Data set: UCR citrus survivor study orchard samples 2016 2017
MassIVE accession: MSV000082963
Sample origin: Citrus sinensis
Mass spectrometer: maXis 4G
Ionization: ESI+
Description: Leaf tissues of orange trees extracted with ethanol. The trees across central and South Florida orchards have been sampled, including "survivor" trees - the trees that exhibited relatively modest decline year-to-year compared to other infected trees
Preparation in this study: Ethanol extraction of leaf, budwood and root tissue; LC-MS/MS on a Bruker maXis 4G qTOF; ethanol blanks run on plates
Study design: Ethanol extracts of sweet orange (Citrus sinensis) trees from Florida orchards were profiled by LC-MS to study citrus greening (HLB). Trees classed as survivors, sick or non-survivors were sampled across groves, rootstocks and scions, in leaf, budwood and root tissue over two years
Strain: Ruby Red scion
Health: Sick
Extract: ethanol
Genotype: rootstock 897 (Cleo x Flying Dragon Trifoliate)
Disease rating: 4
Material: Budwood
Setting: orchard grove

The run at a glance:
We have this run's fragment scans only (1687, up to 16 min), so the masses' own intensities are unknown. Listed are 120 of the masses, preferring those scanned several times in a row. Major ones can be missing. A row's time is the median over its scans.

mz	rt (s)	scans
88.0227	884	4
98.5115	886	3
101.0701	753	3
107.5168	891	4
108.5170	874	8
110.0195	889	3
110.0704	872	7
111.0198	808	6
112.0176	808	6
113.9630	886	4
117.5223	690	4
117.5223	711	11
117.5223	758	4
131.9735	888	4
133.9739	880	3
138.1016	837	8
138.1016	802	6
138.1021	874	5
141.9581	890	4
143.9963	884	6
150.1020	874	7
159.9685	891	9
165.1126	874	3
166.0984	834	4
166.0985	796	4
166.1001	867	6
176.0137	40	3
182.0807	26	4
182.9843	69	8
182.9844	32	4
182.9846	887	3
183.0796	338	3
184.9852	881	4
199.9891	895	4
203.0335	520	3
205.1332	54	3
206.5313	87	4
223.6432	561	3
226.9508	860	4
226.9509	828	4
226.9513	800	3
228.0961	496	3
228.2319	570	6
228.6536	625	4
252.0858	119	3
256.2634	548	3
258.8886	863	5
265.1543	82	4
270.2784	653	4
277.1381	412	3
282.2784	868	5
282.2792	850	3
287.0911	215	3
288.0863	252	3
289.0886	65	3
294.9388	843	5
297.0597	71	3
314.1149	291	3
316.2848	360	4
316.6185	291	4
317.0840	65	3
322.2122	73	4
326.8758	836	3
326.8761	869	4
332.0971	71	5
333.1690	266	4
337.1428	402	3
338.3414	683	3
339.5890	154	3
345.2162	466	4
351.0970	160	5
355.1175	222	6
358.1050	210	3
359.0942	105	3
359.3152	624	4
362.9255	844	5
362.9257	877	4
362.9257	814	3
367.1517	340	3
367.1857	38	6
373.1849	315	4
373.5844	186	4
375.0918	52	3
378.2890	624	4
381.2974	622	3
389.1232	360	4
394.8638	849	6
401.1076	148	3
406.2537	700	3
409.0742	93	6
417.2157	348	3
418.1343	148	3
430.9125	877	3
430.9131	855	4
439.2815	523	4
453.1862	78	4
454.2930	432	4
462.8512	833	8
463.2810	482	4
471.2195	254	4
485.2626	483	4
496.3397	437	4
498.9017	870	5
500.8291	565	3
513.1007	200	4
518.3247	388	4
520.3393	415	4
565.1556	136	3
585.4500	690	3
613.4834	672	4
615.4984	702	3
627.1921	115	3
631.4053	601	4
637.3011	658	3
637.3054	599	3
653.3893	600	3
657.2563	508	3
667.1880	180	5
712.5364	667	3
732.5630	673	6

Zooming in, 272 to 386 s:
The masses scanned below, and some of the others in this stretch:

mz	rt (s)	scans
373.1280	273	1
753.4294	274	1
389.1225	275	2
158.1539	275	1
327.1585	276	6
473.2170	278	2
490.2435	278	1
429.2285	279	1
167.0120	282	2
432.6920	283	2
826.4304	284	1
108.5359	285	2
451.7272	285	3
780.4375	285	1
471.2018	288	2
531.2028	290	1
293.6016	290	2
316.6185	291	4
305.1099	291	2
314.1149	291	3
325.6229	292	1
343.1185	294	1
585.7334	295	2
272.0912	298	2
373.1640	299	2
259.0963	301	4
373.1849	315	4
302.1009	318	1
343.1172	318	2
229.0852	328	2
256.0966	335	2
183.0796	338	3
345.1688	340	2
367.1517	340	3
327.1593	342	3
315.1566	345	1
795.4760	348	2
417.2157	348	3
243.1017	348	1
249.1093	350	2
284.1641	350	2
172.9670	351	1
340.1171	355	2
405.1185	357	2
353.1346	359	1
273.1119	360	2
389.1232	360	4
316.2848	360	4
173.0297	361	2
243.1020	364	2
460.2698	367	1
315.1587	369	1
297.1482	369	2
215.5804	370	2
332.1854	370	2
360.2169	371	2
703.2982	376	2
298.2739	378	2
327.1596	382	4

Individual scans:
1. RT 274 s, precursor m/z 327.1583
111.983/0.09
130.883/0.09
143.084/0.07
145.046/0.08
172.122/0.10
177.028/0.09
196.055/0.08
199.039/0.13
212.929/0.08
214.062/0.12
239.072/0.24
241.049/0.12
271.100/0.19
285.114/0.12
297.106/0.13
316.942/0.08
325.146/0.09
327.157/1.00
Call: Tentative composition C20H23O4+.

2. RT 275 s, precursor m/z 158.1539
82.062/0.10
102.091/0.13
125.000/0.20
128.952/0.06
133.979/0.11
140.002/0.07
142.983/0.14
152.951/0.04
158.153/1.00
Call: Tentative composition C9H20NO+.

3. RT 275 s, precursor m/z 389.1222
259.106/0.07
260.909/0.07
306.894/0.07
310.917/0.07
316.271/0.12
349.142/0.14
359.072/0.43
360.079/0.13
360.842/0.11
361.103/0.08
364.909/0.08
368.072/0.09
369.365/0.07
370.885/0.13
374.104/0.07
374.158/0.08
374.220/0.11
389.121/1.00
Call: Ion formula C20H21O8+; adduct and structure open. This scan alone may not settle the call.

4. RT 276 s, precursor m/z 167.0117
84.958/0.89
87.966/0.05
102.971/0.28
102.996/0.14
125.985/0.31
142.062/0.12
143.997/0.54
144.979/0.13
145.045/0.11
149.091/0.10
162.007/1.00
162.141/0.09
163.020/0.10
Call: Reads as calcium adduct ion (CaC5H7N2O2+). (p = 0.86)

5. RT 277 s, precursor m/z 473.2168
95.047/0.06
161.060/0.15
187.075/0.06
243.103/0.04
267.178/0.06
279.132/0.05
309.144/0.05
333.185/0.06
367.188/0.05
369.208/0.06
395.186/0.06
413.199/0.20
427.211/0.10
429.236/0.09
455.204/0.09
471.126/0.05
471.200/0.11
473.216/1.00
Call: Tentative composition C26H33O8+.

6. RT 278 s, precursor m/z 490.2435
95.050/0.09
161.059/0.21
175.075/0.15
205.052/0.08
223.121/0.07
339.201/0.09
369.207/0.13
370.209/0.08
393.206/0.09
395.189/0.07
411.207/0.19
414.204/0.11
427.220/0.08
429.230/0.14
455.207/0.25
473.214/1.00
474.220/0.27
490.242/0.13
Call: [M+NH4]+ of C26H32O8, probably CC1(C)OC2CC(=O)OCC23C1CC(O)C1(C)C3CCC2(C)C(c3ccoc3)OC(=O)C3OC321. (p = 0.71).
Fragment ions: 490.242 = C26H36NO8+ (precursor); 473.214 = C26H33O8+ loss of NH3; 455.207 = C26H31O7+ loss of H2O + NH3; 393.206 = C25H29O4+; 369.207 = C23H29O4+; 175.075 = C11H11O2+; 161.059 = C10H9O2+; 95.050 = C6H7O+
Chance of each structure for C26H32O8 [M+NH4]+: CC1(C)OC2CC(=O)OCC23C1CC(O)C1(C)C3CCC2(C)C(c3ccoc3)OC(=O)C3OC321 0.71; none of these 0.29

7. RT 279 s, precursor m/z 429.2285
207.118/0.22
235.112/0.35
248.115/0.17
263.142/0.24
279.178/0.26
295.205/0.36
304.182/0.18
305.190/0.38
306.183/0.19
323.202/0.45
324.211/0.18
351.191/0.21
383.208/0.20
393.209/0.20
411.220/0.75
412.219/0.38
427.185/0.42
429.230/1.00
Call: Precursor loses 2 H2O to 393.209. No formula scored well. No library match.

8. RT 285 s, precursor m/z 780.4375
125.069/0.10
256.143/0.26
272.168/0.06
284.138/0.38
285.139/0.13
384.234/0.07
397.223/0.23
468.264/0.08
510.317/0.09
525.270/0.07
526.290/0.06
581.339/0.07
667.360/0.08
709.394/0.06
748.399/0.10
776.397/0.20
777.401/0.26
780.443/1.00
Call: Likely formula C39H57N9O8 ([M+H]+, ion C39H58N9O8+). (p = 0.83). Likely class: Carboxylic acids and derivatives. This scan alone may not settle the call.
Fragment ions: 780.443 = C39H58N9O8+ (precursor); 256.143 = C15H18N3O+

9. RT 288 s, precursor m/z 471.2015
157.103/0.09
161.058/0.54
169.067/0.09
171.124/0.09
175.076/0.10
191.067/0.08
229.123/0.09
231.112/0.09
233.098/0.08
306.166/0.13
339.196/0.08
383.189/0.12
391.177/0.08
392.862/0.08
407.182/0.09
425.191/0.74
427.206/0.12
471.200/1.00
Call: Tentatively Limonin, CC1(C)OC2CC(=O)OCC23C1CC(=O)C1(C)C3CCC2(C)C(c3ccoc3)OC(=O)C3OC321 (C26H30O8, [M+H]+). (p = 0.59).
Fragment ions: 471.200 = C26H31O8+ (precursor); 425.191 = C25H29O6+ loss of CH2O2; 407.182 = C25H27O5+ loss of CH2O2 + H2O; 339.196 = C22H27O3+; 229.123 = C15H17O2+; 161.058 = C10H9O2+
Chance of each structure for C26H30O8 [M+H]+: Limonin, CC1(C)OC2CC(=O)OCC23C1CC(=O)C1(C)C3CCC2(C)C(c3ccoc3)OC(=O)C3OC321 0.59; CC1(C)OC2CC(=O)OCC23C1CC(=O)C1(C)C3CCC2(C)C(c3ccco3)OC(=O)C3OC321 0.13; CC1(O)CC2CC(=O)OCC23C1CC(=O)C1(C)C3CCC2(C)C(c3ccoc3)OC(=O)C3OC321 0.05; CC1(C)OC2CCC(=O)OC23C1CC(=O)C1(C)C3CCC2(C)C(c3ccoc3)OC(=O)C3OC321 0.04; CC1(C)OC2CC(=O)OCC23C1C(=O)CC1(C)C3CCC2(C)C(c3ccoc3)OC(=O)C3OC321 0.03; none of these 0.16

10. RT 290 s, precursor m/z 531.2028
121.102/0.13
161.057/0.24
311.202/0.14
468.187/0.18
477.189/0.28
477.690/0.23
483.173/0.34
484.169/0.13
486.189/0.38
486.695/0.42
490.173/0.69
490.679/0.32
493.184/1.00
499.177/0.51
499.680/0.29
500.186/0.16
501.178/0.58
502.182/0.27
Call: Precursor loses CH4O to 499.177. Low-mass fragments fit 121.102 C9H13+. No formula scored well. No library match.

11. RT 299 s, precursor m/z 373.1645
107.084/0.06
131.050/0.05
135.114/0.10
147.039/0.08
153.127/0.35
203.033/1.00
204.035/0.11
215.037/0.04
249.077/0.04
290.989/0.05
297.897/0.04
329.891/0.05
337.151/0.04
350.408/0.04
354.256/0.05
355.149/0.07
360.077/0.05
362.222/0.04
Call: Likely formula C21H24O6 ([M+H]+, ion C21H25O6+). (p = 0.99). Likely class: Coumarins and derivatives.
Fragment ions: 203.033 = C11H7O4+; 153.127 = C10H17O+; 131.050 = C9H7O+; 107.084 = C8H11+
Chance of each structure for C21H24O6 [M+H]+: 6',7'-Dihydroxybergamottin, CC(=CCOc1c2ccoc2cc2oc(=O)ccc12)CCC(O)C(C)(C)O 0.46; CC(=CCOc1cc(=O)oc2cc3occc3cc12)CCC(O)C(C)(C)O 0.10; CC(=CCOc1c2occc2cc2ccc(=O)oc12)CCC(O)C(C)(C)O 0.05; none of these 0.39

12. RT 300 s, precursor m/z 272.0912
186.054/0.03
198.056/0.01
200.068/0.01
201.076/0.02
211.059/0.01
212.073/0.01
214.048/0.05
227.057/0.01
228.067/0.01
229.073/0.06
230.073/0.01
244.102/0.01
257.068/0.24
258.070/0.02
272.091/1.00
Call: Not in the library, but it fragments like Iso-gamma-fagarine (COc1cccc2c(=O)c3ccoc3n(C)c12) offset by +42.0106 = +C2H2O. So [M+H]+ of C15H13NO4. The formula is firmer than the structure.
Fragment ions: 272.091 = C15H14NO4+ (precursor); 214.048 = C12H8NO3+ loss of C3H6O; 200.068 = C12H10NO2+ loss of C3H4O2; 186.054 = C11H8NO2+ loss of C4H6O2

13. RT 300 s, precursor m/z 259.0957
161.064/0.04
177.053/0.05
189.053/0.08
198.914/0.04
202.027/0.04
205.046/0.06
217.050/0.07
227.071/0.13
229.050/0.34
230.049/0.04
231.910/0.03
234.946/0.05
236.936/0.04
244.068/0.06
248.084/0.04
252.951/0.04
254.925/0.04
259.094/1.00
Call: Ion formula C15H15O4+; adduct and structure open. (p = 0.99). Likely class: Coumarins and derivatives.
Fragment ions: 259.094 = C15H15O4+ (precursor); 229.050 = C13H9O4+ loss of C2H6; 227.071 = C14H11O3+ loss of CH4O; 217.050 = C12H9O4+ loss of C3H6; 189.053 = C11H9O3+ loss of C4H6O; 177.053 = C10H9O3+ loss of C5H6O
Chance of each structure for C15H14O4 [M+H]+: 5-Methoxyseselin, COc1cc2c(c3oc(=O)ccc13)C=CC(C)(C)O2 0.11; Luvangetin, COc1c2c(cc3ccc(=O)oc13)C=CC(C)(C)O2 0.04; none of these 0.85

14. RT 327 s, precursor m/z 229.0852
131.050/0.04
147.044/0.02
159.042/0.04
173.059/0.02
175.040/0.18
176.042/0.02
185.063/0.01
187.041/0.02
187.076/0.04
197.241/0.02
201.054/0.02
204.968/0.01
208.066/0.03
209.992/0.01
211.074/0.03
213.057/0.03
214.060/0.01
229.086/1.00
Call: Likely formula C14H12O3 ([M+H]+, ion C14H13O3+). (p = 0.92).
Fragment ions: 229.086 = C14H13O3+ (precursor); 211.074 = C14H11O2+ loss of H2O; 201.054 = C12H9O3+ loss of C2H4; 187.076 = C12H11O2+ loss of C2H2O; 175.040 = C10H7O3+ loss of C4H6; 173.059 = C11H9O2+ loss of C3H4O; 159.042 = C10H7O2+ loss of C4H6O; 147.044 = C9H7O2+ loss of C5H6O
Chance of each structure for C14H12O3 [M+H]+: Seselin, CC1(C)C=Cc2c(ccc3ccc(=O)oc23)O1 0.18; Xanthyletin, CC1(C)C=Cc2cc3ccc(=O)oc3cc2O1 0.11; none of these 0.71

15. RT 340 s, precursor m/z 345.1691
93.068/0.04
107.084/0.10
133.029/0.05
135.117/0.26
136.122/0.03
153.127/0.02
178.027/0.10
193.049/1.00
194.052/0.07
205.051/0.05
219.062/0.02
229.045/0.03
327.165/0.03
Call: Ion formula C20H25O5+; adduct and structure open. (p = 1.00). Likely class: Coumarins and derivatives.
Fragment ions: 205.051 = C11H9O4+; 193.049 = C10H9O4+; 135.117 = C10H15+; 133.029 = C8H5O2+; 107.084 = C8H11+
Chance of each structure for C20H24O5 [M+H]+: COc1cc2ccc(=O)oc2cc1OCC=C(C)CCC=C(C)CO 0.10; C=C(C)C(O)CCC(C)=CCOc1cc2oc(=O)ccc2cc1OC 0.07; none of these 0.83

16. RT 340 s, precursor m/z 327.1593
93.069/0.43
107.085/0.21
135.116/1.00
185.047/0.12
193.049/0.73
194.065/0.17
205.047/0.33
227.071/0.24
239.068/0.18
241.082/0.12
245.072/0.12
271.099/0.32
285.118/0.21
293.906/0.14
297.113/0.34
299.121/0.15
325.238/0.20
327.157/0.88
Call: Ion formula C20H23O4+; adduct and structure open. (p = 0.92).
Fragment ions: 327.157 = C20H23O4+ (precursor); 297.113 = C18H17O4+ loss of C2H6; 239.068 = C15H11O3+ loss of C5H12O; 227.071 = C14H11O3+; 205.047 = C11H9O4+; 193.049 = C10H9O4+; 135.116 = C10H15+; 107.085 = C8H11+; 93.069 = C7H9+

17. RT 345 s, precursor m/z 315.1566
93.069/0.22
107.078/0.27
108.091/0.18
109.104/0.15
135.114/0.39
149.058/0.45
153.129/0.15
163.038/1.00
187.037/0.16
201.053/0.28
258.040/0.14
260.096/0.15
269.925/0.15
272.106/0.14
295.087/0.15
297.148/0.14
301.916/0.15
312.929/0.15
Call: Ion formula C19H23O4+; adduct and structure open. This scan alone may not settle the call. Much of the strong signal is not assigned to this ion.

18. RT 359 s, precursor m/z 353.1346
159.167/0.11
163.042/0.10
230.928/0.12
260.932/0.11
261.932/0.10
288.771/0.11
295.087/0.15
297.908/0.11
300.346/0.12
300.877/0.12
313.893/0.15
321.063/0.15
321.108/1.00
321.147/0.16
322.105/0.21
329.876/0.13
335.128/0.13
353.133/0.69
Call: Tentative composition C19H22NaO5+. This scan alone may not settle the call.

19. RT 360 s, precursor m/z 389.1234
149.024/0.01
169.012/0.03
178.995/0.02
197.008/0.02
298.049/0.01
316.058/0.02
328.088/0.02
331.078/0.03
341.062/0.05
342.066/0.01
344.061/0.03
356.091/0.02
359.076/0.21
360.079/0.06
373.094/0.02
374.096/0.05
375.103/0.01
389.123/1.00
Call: [M+H]+ of C20H20O8. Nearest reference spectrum 5-Demethylnobiletin, COc1ccc(-c2cc(=O)c3c(O)c(OC)c(OC)c(OC)c3o2)cc1OC; the fit is partial, so an isomer is as likely. (Phenylpropanoids and polyketides / Flavonoids).
Fragment ions: 389.123 = C20H21O8+ (precursor); 359.076 = C18H15O8+ loss of C2H6; 341.062 = C18H13O7+; 331.078 = C17H15O7+ loss of C3H6O; 197.008 = C8H5O6+; 169.012 = C7H5O5+

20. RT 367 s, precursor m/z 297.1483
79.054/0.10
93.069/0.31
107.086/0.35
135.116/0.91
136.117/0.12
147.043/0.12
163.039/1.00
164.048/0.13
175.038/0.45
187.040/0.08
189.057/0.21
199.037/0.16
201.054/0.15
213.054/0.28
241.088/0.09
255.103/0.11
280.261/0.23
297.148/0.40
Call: Ion formula C19H21O3+; adduct and structure open. (p = 1.00). Likely class: Prenol lipids.
Fragment ions: 297.148 = C19H21O3+ (precursor); 213.054 = C13H9O3+ loss of C6H12; 201.054 = C12H9O3+ loss of C7H12; 199.037 = C12H7O3+ loss of C7H14; 175.038 = C10H7O3+; 163.039 = C9H7O3+; 147.043 = C9H7O2+; 135.116 = C10H15+; 107.086 = C8H11+; 93.069 = C7H9+; 79.054 = C6H7+

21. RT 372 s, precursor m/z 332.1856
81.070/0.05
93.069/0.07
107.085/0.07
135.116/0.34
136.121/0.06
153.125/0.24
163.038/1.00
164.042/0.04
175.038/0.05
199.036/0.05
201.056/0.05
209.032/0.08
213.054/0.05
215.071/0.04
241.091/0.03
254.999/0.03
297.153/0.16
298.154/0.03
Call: Likely formula C19H22O4 ([M+NH4]+, ion C19H26NO4+). (p = 0.96).
Fragment ions: 215.071 = C13H11O3+; 175.038 = C10H7O3+; 163.038 = C9H7O3+; 153.125 = C10H17O+; 135.116 = C10H15+; 107.085 = C8H11+; 93.069 = C7H9+; 81.070 = C6H9+
Chance of each structure for C19H22O4 [M+NH4]+: CC(=CCOc1ccc2ccc(=O)oc2c1)CCC1OC1(C)C 0.10; C=C(C)C(O)CCC(C)=CCOc1ccc2ccc(=O)oc2c1 0.03; none of these 0.87

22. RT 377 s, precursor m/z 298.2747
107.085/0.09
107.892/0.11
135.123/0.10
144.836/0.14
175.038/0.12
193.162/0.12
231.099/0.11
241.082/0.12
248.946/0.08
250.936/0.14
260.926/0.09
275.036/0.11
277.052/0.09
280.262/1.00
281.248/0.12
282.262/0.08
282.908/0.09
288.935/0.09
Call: Ion formula C18H36NO2+; adduct and structure open. (p = 0.99).
Fragment ions: 281.248 = C18H33O2+ loss of NH3; 280.262 = C18H34NO+ loss of H2O; 107.085 = C8H11+

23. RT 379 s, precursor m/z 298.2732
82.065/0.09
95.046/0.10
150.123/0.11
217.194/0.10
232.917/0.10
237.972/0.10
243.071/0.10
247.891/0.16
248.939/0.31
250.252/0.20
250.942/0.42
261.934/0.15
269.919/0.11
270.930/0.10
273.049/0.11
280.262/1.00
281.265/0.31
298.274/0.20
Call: Ion formula C18H36NO2+; adduct and structure open. Much of the strong signal is not assigned to this ion.

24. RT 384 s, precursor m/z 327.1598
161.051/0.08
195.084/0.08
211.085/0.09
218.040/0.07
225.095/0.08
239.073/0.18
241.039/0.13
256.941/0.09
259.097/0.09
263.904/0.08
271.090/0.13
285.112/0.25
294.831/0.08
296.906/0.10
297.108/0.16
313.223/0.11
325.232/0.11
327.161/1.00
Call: Tentative composition C20H23O4+.

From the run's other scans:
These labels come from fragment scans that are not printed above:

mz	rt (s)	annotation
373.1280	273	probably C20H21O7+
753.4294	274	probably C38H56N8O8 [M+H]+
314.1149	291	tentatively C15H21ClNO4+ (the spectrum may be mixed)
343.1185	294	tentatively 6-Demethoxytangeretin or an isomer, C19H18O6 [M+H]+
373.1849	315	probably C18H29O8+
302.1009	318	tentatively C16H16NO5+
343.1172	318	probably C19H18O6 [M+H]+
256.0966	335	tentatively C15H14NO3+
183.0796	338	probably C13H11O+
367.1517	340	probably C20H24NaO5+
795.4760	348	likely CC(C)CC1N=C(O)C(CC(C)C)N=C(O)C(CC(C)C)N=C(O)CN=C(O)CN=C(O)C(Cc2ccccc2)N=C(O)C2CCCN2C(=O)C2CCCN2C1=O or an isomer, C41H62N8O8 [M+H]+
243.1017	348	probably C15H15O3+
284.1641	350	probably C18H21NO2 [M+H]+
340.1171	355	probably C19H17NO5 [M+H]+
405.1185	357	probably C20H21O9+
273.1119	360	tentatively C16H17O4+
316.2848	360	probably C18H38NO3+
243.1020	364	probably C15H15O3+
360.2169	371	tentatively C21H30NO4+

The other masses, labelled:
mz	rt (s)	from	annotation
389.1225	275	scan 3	probably C20H21O8+
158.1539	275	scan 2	tentatively C9H20NO+
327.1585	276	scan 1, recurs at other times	tentatively C20H23O4+ (perhaps background, or a peak's tail)
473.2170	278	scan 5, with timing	probably [M+H]+ of the molecule that gives 490.2435 (C26H32O8)
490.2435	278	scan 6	likely CC1(C)OC2CC(=O)OCC23C1CC(O)C1(C)C3CCC2(C)C(c3ccoc3)OC(=O)C3OC321, C26H32O8 [M+NH4]+
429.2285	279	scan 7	unlabelled
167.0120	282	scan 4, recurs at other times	probably a calcium adduct ion (perhaps background, or a peak's tail)
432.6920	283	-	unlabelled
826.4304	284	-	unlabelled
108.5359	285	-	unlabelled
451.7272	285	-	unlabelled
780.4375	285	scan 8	probably C39H57N9O8 [M+H]+
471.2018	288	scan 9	tentatively Limonin, C26H30O8 [M+H]+
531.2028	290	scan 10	unlabelled
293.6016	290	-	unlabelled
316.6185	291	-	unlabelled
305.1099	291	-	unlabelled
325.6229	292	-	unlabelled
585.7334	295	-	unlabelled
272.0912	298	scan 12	probably C15H13NO4 [M+H]+
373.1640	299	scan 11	probably C21H24O6 [M+H]+
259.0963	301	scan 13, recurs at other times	C15H15O4+ (perhaps background, or a peak's tail)
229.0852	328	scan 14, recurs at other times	probably C14H12O3 [M+H]+ (perhaps background, or a peak's tail)
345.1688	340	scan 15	C20H25O5+
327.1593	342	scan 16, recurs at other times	C20H23O4+ (perhaps background, or a peak's tail)
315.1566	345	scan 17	probably C19H23O4+ (the spectrum may be mixed)
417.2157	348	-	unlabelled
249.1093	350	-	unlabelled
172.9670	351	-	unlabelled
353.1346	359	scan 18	tentatively C19H22NaO5+
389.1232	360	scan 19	tentatively 5-Demethylnobiletin or an isomer, C20H20O8 [M+H]+
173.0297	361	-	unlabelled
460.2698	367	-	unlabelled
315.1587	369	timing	probably [M+H]+ of the molecule that gives 332.1854 (C19H22O4)
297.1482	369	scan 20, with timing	probably [M+H-H2O]+ of the molecule that gives 332.1854 (C19H22O4)
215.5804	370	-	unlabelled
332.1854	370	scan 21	probably C19H22O4 [M+NH4]+
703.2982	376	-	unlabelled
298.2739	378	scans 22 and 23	C18H36NO2+
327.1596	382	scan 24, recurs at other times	tentatively C20H23O4+ (perhaps background, or a peak's tail)

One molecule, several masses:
- At 278 s, 2 masses probably come from one molecule, likely CC1(C)OC2CC(=O)OCC23C1CC(O)C1(C)C3CCC2(C)C(c3ccoc3)OC(=O)C3OC321 (C26H32O8): 490.2435 [M+NH4]+ and 473.2170 [M+H]+.
- At 370 s, 3 masses probably come from one molecule, C19H22O4: 332.1854 [M+NH4]+, 315.1587 [M+H]+ and 297.1482 [M+H-H2O]+.